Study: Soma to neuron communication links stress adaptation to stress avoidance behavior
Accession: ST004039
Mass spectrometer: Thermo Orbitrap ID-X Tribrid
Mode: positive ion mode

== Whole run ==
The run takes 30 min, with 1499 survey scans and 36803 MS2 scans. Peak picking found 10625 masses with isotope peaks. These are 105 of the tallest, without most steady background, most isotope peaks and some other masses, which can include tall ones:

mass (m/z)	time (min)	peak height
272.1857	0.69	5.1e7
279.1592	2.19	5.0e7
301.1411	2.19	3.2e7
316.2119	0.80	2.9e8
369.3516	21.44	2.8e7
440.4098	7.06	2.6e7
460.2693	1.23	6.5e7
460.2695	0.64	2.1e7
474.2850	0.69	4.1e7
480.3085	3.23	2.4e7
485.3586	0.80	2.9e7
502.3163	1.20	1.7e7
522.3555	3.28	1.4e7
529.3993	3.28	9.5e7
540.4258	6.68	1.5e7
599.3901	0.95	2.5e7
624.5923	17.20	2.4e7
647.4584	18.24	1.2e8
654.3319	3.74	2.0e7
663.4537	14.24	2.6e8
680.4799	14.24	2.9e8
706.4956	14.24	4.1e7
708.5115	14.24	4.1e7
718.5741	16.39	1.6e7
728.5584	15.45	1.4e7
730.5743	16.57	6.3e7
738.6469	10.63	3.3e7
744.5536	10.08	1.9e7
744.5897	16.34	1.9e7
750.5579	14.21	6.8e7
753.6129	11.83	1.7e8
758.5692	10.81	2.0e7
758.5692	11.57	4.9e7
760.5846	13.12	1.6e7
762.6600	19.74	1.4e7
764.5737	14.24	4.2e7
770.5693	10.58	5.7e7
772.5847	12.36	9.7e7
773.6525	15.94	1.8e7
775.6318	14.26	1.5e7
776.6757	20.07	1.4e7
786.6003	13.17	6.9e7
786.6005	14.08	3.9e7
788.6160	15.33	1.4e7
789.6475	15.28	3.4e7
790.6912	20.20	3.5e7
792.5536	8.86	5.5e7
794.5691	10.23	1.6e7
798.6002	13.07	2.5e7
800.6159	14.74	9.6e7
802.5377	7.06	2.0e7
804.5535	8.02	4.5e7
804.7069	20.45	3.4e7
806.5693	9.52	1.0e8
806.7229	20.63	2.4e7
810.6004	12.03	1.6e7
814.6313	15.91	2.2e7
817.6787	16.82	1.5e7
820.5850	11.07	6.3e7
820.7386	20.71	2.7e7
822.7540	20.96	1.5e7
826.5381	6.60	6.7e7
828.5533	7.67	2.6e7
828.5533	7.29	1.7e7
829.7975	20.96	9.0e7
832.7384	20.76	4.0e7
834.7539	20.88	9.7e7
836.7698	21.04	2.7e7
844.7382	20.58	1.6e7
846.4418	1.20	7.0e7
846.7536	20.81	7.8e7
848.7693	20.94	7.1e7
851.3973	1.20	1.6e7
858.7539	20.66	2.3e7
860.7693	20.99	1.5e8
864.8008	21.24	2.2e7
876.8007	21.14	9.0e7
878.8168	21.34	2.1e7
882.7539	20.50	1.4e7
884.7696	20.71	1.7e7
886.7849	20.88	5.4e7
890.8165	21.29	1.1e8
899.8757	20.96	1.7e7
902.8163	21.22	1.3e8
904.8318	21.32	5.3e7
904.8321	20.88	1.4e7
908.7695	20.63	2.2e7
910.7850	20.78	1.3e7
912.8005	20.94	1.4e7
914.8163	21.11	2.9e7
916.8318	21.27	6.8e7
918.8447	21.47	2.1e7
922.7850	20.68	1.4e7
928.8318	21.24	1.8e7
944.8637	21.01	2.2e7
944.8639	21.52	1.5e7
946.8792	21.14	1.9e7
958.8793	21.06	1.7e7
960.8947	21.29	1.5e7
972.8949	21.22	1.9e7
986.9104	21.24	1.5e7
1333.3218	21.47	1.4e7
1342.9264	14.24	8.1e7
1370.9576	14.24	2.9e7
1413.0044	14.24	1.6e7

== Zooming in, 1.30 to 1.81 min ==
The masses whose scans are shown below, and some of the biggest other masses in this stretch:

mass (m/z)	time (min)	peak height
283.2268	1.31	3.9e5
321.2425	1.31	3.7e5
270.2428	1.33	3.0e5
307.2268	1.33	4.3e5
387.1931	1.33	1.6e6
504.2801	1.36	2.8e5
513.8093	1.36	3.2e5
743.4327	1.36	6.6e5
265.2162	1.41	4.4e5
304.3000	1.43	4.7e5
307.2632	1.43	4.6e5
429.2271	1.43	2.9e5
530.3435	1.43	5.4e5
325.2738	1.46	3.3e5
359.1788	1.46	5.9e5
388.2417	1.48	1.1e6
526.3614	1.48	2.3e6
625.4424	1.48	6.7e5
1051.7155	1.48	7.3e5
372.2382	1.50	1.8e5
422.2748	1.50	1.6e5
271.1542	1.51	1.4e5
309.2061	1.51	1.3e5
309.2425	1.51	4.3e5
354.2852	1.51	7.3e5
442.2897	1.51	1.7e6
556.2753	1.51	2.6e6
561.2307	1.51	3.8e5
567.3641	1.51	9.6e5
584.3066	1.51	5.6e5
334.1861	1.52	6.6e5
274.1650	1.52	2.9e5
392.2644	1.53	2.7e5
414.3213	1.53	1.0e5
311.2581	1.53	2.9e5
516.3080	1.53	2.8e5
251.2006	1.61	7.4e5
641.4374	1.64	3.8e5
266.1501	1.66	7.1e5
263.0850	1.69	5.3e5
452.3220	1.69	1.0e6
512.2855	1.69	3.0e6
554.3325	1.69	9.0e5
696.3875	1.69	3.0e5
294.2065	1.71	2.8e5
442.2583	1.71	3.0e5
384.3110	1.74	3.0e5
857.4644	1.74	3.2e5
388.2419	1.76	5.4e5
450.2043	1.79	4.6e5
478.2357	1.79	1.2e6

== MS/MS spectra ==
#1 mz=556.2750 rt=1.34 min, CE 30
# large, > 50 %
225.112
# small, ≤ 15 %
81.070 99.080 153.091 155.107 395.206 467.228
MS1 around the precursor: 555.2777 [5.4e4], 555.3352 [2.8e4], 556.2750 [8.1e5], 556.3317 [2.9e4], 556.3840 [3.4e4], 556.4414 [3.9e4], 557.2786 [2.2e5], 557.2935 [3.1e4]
Likely formula C27H38O11 ([M+NH4]+, ion C27H42NO11+). Confidence 0.86. Likely class: Carboxylic acids and derivatives.
Ranked candidates for C27H38O11 [M+NH4]+: C=CC(=O)OCC(CC)(COCCC(=O)OCC(CC)(COC(=O)C=C)COC(=O)C=C)COC(=O)C=C (46%); C=CC(=O)OCCC(=O)OCC(CC)(COCC(CC)(COC(=O)C=C)COC(=O)C=C)COC(=O)C=C (in silico) (4%); none of these (50%)
Annotated peaks: 467.228 C24H35O9+ loss of C3H7NO2; 395.206 C21H31O7+ loss of C6H11NO4; 225.112 C12H17O4+; 153.091 C9H13O2+; 99.080 C6H11O+; 81.070 C6H9+

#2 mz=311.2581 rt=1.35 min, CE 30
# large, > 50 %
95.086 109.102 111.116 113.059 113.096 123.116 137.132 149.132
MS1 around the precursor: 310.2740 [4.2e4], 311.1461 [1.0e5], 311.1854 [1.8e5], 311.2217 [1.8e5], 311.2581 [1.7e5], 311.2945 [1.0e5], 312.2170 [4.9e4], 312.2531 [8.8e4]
Composition C19H35O3+; not identified further. Confidence 0.94.
Ranked candidates for C19H34O3 [M+H]+: CCC=CC(CC)CC1(CC)CC(CC)C(CC(C)=O)OO1 (in silico) (7%); CCC(C)CC(C)CC(C)CC(C)C1=C(C)C(=O)C(C)(O)O1 (5%); none of these (88%)
Annotated peaks: 149.132 C11H17+ loss of C8H18O3; 137.132 C10H17+ loss of C9H18O3; 123.116 C9H15+ loss of C10H20O3; 113.096 C7H13O+ loss of C12H22O2; 113.059 C6H9O2+ loss of C13H26O; 111.116 C8H15+; 109.102 C8H13+; 95.086 C7H11+

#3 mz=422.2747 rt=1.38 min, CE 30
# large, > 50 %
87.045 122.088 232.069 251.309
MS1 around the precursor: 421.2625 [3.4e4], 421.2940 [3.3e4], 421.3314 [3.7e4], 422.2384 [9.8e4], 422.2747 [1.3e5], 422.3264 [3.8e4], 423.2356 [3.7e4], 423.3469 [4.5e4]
Ion formula probably C20H40NO8+. This ion alone may not settle the call. Some main peaks are unassigned, so the spectrum may be mixed. The spectrum may be mixed.

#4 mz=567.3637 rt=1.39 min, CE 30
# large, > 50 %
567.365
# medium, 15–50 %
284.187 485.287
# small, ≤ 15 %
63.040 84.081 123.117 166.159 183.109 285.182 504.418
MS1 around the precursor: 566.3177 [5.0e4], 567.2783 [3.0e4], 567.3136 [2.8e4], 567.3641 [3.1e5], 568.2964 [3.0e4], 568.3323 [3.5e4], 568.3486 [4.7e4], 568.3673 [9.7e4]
Possibly a dimer of the ion at 284.187. Small ions: 166.159 C11H20N+, 123.117 C9H15+, 84.081 C5H10N+. No formula scored well. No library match.

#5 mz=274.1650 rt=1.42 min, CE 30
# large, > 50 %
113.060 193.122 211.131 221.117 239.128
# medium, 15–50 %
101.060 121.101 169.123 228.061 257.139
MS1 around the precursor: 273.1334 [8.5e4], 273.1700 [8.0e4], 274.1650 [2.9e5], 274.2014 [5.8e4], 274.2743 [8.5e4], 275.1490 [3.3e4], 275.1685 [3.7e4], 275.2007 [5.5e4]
Likely formula C13H20O5 ([M+NH4]+, ion C13H24NO5+). Confidence 0.94.
Ranked candidates for C13H20O5 [M+NH4]+: CC1CC(C)(C2OC(=O)C(C)C(O)C2C)OC1=O (19%); CC(=O)C1(C)CC2(O)CC(C)(C(C)=O)OC2(C)O1 (8%); none of these (73%)
Annotated peaks: 257.139 C13H21O5+ loss of NH3; 239.128 C13H19O4+ loss of H2O + NH3; 221.117 C13H17O3+ loss of 2 H2O + NH3; 193.122 C12H17O2+; 169.123 C10H17O2+ loss of C3H7NO3; 121.101 C9H13+ loss of C4H11NO5; 113.060 C6H9O2+ loss of C7H15NO3; 101.060 C5H9O2+ loss of C8H15NO3

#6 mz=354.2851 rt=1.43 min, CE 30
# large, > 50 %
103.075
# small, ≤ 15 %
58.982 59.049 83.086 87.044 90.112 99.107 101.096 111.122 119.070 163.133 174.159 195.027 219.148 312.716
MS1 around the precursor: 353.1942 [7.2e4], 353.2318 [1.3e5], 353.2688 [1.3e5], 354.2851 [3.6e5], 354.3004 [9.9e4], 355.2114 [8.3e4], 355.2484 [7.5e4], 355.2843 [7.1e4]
Likely formula C17H36O6 ([M+NH4]+, ion C17H40NO6+). Confidence 0.91. Likely class: Organooxygen compounds.
Ranked candidates for C17H36O6 [M+NH4]+: CCCCOCCOCCOCOCCOCCOCCCC (42%); none of these (58%)
Annotated peaks: 163.133 C8H19O3+ loss of C9H21NO3; 119.070 C5H11O3+; 103.075 C5H11O2+; 101.096 C6H13O+; 87.044 C4H7O2+; 83.086 C6H11+; 59.049 C3H7O+

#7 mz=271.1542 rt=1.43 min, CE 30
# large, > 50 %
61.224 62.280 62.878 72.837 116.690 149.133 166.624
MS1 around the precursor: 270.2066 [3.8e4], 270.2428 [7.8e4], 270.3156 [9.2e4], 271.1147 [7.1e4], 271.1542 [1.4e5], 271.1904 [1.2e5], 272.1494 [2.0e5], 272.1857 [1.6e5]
Ion formula probably C14H23O5+. This scan alone may not settle the call. Some main peaks are unassigned, so the spectrum may be mixed. The spectrum may be mixed.

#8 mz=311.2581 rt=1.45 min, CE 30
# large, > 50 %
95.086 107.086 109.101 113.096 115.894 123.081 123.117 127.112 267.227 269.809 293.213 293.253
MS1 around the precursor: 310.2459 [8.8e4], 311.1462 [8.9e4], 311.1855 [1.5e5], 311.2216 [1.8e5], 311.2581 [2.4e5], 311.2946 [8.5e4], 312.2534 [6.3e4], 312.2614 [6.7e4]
Composition C19H35O3+; not identified further. Confidence 0.92.
Annotated peaks: 127.112 C8H15O+ loss of C11H20O2; 123.117 C9H15+ loss of C10H20O3; 123.081 C8H11O+ loss of C11H24O2; 113.096 C7H13O+ loss of C12H22O2; 109.101 C8H13+; 107.086 C8H11+; 95.086 C7H11+

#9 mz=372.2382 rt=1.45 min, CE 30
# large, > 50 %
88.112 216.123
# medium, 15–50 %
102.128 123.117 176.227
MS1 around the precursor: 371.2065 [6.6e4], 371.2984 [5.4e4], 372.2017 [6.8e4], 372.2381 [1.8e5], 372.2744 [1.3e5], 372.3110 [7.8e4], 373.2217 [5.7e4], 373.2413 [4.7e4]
Ion formula probably C19H34NO6+. This scan alone may not settle the call. Confidence 0.74. The spectrum may be mixed.
Annotated peaks: 216.123 C10H18NO4+ loss of C9H16O2; 123.117 C9H15+; 102.128 C6H16N+; 88.112 C5H14N+

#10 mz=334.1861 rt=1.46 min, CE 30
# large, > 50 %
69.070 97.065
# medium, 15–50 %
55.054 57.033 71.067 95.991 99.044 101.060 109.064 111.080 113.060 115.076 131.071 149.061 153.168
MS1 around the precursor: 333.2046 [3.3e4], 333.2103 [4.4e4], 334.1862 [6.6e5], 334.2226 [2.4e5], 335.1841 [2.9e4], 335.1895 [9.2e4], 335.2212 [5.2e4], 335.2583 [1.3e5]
Likely formula C15H24O7 ([M+NH4]+, ion C15H28NO7+). Confidence 0.76.
Annotated peaks: 131.071 C6H11O3+; 115.076 C6H11O2+; 113.060 C6H9O2+; 111.080 C7H11O+; 109.064 C7H9O+; 101.060 C5H9O2+; 99.044 C5H7O2+; 97.065 C6H9O+; 69.070 C5H9+; 57.033 C3H5O+; 55.054 C4H7+

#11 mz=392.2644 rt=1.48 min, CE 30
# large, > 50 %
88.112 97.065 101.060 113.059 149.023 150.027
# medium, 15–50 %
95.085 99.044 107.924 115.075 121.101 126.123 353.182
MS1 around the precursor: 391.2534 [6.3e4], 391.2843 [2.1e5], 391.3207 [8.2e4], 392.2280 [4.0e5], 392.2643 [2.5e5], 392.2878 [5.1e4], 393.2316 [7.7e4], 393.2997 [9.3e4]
Ion formula probably C19H38NO7+. Confidence 0.51. The spectrum may be mixed.
Annotated peaks: 149.023 C8H5O3+; 121.101 C9H13+; 115.075 C6H11O2+; 113.059 C6H9O2+; 101.060 C5H9O2+; 99.044 C5H7O2+; 97.065 C6H9O+; 95.085 C7H11+; 88.112 C5H14N+

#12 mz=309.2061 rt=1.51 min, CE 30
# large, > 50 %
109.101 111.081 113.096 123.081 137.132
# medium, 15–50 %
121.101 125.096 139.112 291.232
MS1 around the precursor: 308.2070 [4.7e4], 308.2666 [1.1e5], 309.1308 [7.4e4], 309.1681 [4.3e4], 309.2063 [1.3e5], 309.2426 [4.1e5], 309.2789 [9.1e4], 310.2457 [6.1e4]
Ion formula probably C18H29O4+. Confidence 0.81. The spectrum may be mixed.
Ranked candidates for C18H28O4 [M+H]+: CC(C)=CCCC(C)=CCCC(C)=CCOC(=O)CC(=O)O (16%); none of these (84%)
Annotated peaks: 139.112 C9H15O+ loss of C9H14O3; 137.132 C10H17+ loss of C8H12O4; 125.096 C8H13O+ loss of C10H16O3; 123.081 C8H11O+ loss of C10H18O3; 121.101 C9H13+ loss of C9H16O4; 113.096 C7H13O+ loss of C11H16O3; 109.101 C8H13+

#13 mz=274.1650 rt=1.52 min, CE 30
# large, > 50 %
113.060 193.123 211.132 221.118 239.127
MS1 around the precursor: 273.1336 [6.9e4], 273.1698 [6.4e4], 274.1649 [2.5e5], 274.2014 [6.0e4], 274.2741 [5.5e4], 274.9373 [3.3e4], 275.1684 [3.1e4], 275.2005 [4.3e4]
Likely formula C13H20O5 ([M+NH4]+, ion C13H24NO5+). This scan alone may not settle the call. Confidence 0.92.
Annotated peaks: 239.127 C13H19O4+ loss of H2O + NH3; 211.132 C12H19O3+ loss of CH5NO2; 113.060 C6H9O2+ loss of C7H15NO3

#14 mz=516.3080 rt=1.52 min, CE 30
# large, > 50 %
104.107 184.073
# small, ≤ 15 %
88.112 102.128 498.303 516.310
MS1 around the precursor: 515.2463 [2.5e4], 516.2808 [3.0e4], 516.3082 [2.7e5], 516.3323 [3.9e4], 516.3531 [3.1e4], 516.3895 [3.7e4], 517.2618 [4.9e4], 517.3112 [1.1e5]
LPC 18:4, C26H46NO7P, [M+H]+; lysophosphatidylcholine by its class-specific fragments.
Annotated peaks: 516.310 C26H47NO7P+ (precursor); 184.073 C5H15NO4P+; 104.107 C5H14NO+; 102.128 C6H16N+; 88.112 C5H14N+

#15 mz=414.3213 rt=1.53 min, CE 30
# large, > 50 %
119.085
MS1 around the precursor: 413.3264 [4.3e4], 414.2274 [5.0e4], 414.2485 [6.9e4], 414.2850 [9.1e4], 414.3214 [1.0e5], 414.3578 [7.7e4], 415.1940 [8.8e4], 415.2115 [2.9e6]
Ion formula probably C23H44NO5+. Confidence 0.51. The spectrum may be mixed.
Annotated peaks: 119.085 C9H11+

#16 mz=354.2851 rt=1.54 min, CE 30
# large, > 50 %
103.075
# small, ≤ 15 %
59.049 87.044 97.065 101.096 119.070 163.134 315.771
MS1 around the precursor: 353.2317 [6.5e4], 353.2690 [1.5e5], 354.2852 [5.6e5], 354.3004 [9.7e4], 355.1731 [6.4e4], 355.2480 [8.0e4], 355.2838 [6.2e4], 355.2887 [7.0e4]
Likely formula C17H36O6 ([M+NH4]+, ion C17H40NO6+). Confidence 0.93.
Ranked candidates for C17H36O6 [M+NH4]+: CCCCOCCOCCOCOCCOCCOCCCC (42%); none of these (58%)
Annotated peaks: 163.134 C8H19O3+ loss of C9H21NO3; 119.070 C5H11O3+; 103.075 C5H11O2+; 101.096 C6H13O+; 97.065 C6H9O+; 87.044 C4H7O2+; 59.049 C3H7O+

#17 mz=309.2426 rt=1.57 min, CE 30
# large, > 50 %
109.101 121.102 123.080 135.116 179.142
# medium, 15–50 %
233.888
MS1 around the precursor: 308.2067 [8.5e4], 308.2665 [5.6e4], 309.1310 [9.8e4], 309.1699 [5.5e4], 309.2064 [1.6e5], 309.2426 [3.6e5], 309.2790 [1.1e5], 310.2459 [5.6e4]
Ion formula probably C19H33O3+. Confidence 0.86. The spectrum may be mixed.
Ranked candidates: 1-Acetoxy-2-hydroxy-16-heptadecen-4-one, C=CCCCCCCCCCCCC(=O)CC(O)COC(C)=O as [M+H-H2O]+ (8%); C=CC(C)(O)CCC=C(C)CC(C=C(C)C)OC(=O)C(C)C as [M+H]+ (5%); none of these (87%)
Annotated peaks: 179.142 C12H19O+ loss of C7H14O2; 135.116 C10H15+ loss of C9H18O3; 123.080 C8H11O+ loss of C11H22O2; 121.102 C9H13+ loss of C10H20O3; 109.101 C8H13+

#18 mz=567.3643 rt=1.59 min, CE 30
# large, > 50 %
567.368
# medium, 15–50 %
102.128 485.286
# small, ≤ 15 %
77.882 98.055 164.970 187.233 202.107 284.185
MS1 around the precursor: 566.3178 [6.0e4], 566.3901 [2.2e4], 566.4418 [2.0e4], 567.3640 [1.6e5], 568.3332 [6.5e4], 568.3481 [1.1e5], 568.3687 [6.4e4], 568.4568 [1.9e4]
Small ions: 102.128 C6H16N+. Tentative formulas, best first: C30H51N2O8+ 0.31. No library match.

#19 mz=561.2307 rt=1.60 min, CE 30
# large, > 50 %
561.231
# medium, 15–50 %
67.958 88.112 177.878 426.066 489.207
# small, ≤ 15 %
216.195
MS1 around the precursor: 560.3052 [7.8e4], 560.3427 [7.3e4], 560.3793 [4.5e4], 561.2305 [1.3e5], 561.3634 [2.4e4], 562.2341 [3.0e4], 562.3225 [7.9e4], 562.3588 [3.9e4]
This mass peaks at the same time as that of scan 1, and together they fit one molecule, C27H38O11, as [M+NH4]+ there and [M+Na]+ here. That would make the ion C27H38NaO11+.

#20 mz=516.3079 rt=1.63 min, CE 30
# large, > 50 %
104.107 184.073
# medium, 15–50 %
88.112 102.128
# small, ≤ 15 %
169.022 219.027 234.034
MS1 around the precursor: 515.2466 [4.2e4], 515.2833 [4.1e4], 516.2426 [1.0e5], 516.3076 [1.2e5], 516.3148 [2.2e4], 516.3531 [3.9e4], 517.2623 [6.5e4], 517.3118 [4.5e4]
A weak lead: LPC 18:4, C26H46NO7P, [M+H]+. Confidence 0.60. The spectrum may be mixed.
Annotated peaks: 184.073 C5H15NO4P+; 104.107 C5H14NO+; 102.128 C6H16N+; 88.112 C5H14N+

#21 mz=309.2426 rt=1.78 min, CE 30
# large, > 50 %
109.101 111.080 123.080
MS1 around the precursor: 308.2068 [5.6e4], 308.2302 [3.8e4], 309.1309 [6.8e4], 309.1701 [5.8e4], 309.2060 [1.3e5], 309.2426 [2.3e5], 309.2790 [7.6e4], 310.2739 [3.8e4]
Composition C19H33O3+; not identified further. Confidence 0.99.
Annotated peaks: 123.080 C8H11O+ loss of C11H22O2; 111.080 C7H11O+ loss of C12H22O2; 109.101 C8H13+

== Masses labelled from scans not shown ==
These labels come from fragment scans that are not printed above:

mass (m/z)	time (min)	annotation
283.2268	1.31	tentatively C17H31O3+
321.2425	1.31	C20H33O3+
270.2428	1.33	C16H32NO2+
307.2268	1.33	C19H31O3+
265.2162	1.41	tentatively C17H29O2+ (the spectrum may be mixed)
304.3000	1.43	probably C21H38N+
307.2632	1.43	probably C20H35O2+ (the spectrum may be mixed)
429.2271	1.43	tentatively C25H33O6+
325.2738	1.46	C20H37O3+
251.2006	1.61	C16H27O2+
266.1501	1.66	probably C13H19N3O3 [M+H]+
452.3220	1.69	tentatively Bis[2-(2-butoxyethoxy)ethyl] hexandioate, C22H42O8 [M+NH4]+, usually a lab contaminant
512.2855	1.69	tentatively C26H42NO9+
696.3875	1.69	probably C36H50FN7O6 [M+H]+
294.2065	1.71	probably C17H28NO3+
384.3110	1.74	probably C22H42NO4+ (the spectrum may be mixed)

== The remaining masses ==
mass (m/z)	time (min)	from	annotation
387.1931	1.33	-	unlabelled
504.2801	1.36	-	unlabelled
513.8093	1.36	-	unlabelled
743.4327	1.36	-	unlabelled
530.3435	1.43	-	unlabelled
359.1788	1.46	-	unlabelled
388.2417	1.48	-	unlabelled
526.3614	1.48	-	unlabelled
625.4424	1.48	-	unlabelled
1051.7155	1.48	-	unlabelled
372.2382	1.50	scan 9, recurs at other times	tentatively C19H34NO6+ (the spectrum may be mixed) (perhaps background, or a peak's tail)
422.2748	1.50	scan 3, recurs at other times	tentatively C20H40NO8+ (the spectrum may be mixed) (perhaps background, or a peak's tail)
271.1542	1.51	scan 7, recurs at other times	tentatively C14H23O5+ (the spectrum may be mixed) (perhaps background, or a peak's tail)
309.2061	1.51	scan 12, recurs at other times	tentatively C18H29O4+ (the spectrum may be mixed) (perhaps background, or a peak's tail)
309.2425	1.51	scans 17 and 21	tentatively C19H33O3+ (the spectrum may be mixed)
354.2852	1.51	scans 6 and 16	probably C17H36O6 [M+NH4]+
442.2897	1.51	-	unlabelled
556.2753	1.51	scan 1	probably C27H38O11 [M+NH4]+
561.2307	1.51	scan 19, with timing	probably [M+Na]+ of the molecule that gives 556.2753 (C27H38O11)
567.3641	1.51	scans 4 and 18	unlabelled
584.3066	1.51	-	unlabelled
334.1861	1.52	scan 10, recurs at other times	probably C15H24O7 [M+NH4]+ (perhaps background, or a peak's tail)
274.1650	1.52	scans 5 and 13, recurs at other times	probably C13H20O5 [M+NH4]+ (perhaps background, or a peak's tail)
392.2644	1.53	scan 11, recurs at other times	tentatively C19H38NO7+ (the spectrum may be mixed) (perhaps background, or a peak's tail)
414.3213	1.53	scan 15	tentatively C23H44NO5+ (the spectrum may be mixed)
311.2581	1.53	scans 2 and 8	C19H35O3+
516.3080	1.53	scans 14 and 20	LPC 18:4, C26H46NO7P [M+H]+
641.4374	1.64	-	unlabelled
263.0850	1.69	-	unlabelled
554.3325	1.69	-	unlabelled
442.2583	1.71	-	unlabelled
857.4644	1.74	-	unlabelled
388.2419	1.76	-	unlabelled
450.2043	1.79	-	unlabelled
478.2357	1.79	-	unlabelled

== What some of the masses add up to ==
- At 1.51 min, 2 masses probably come from one molecule, C27H38O11: 556.2753 [M+NH4]+ and 561.2307 [M+Na]+.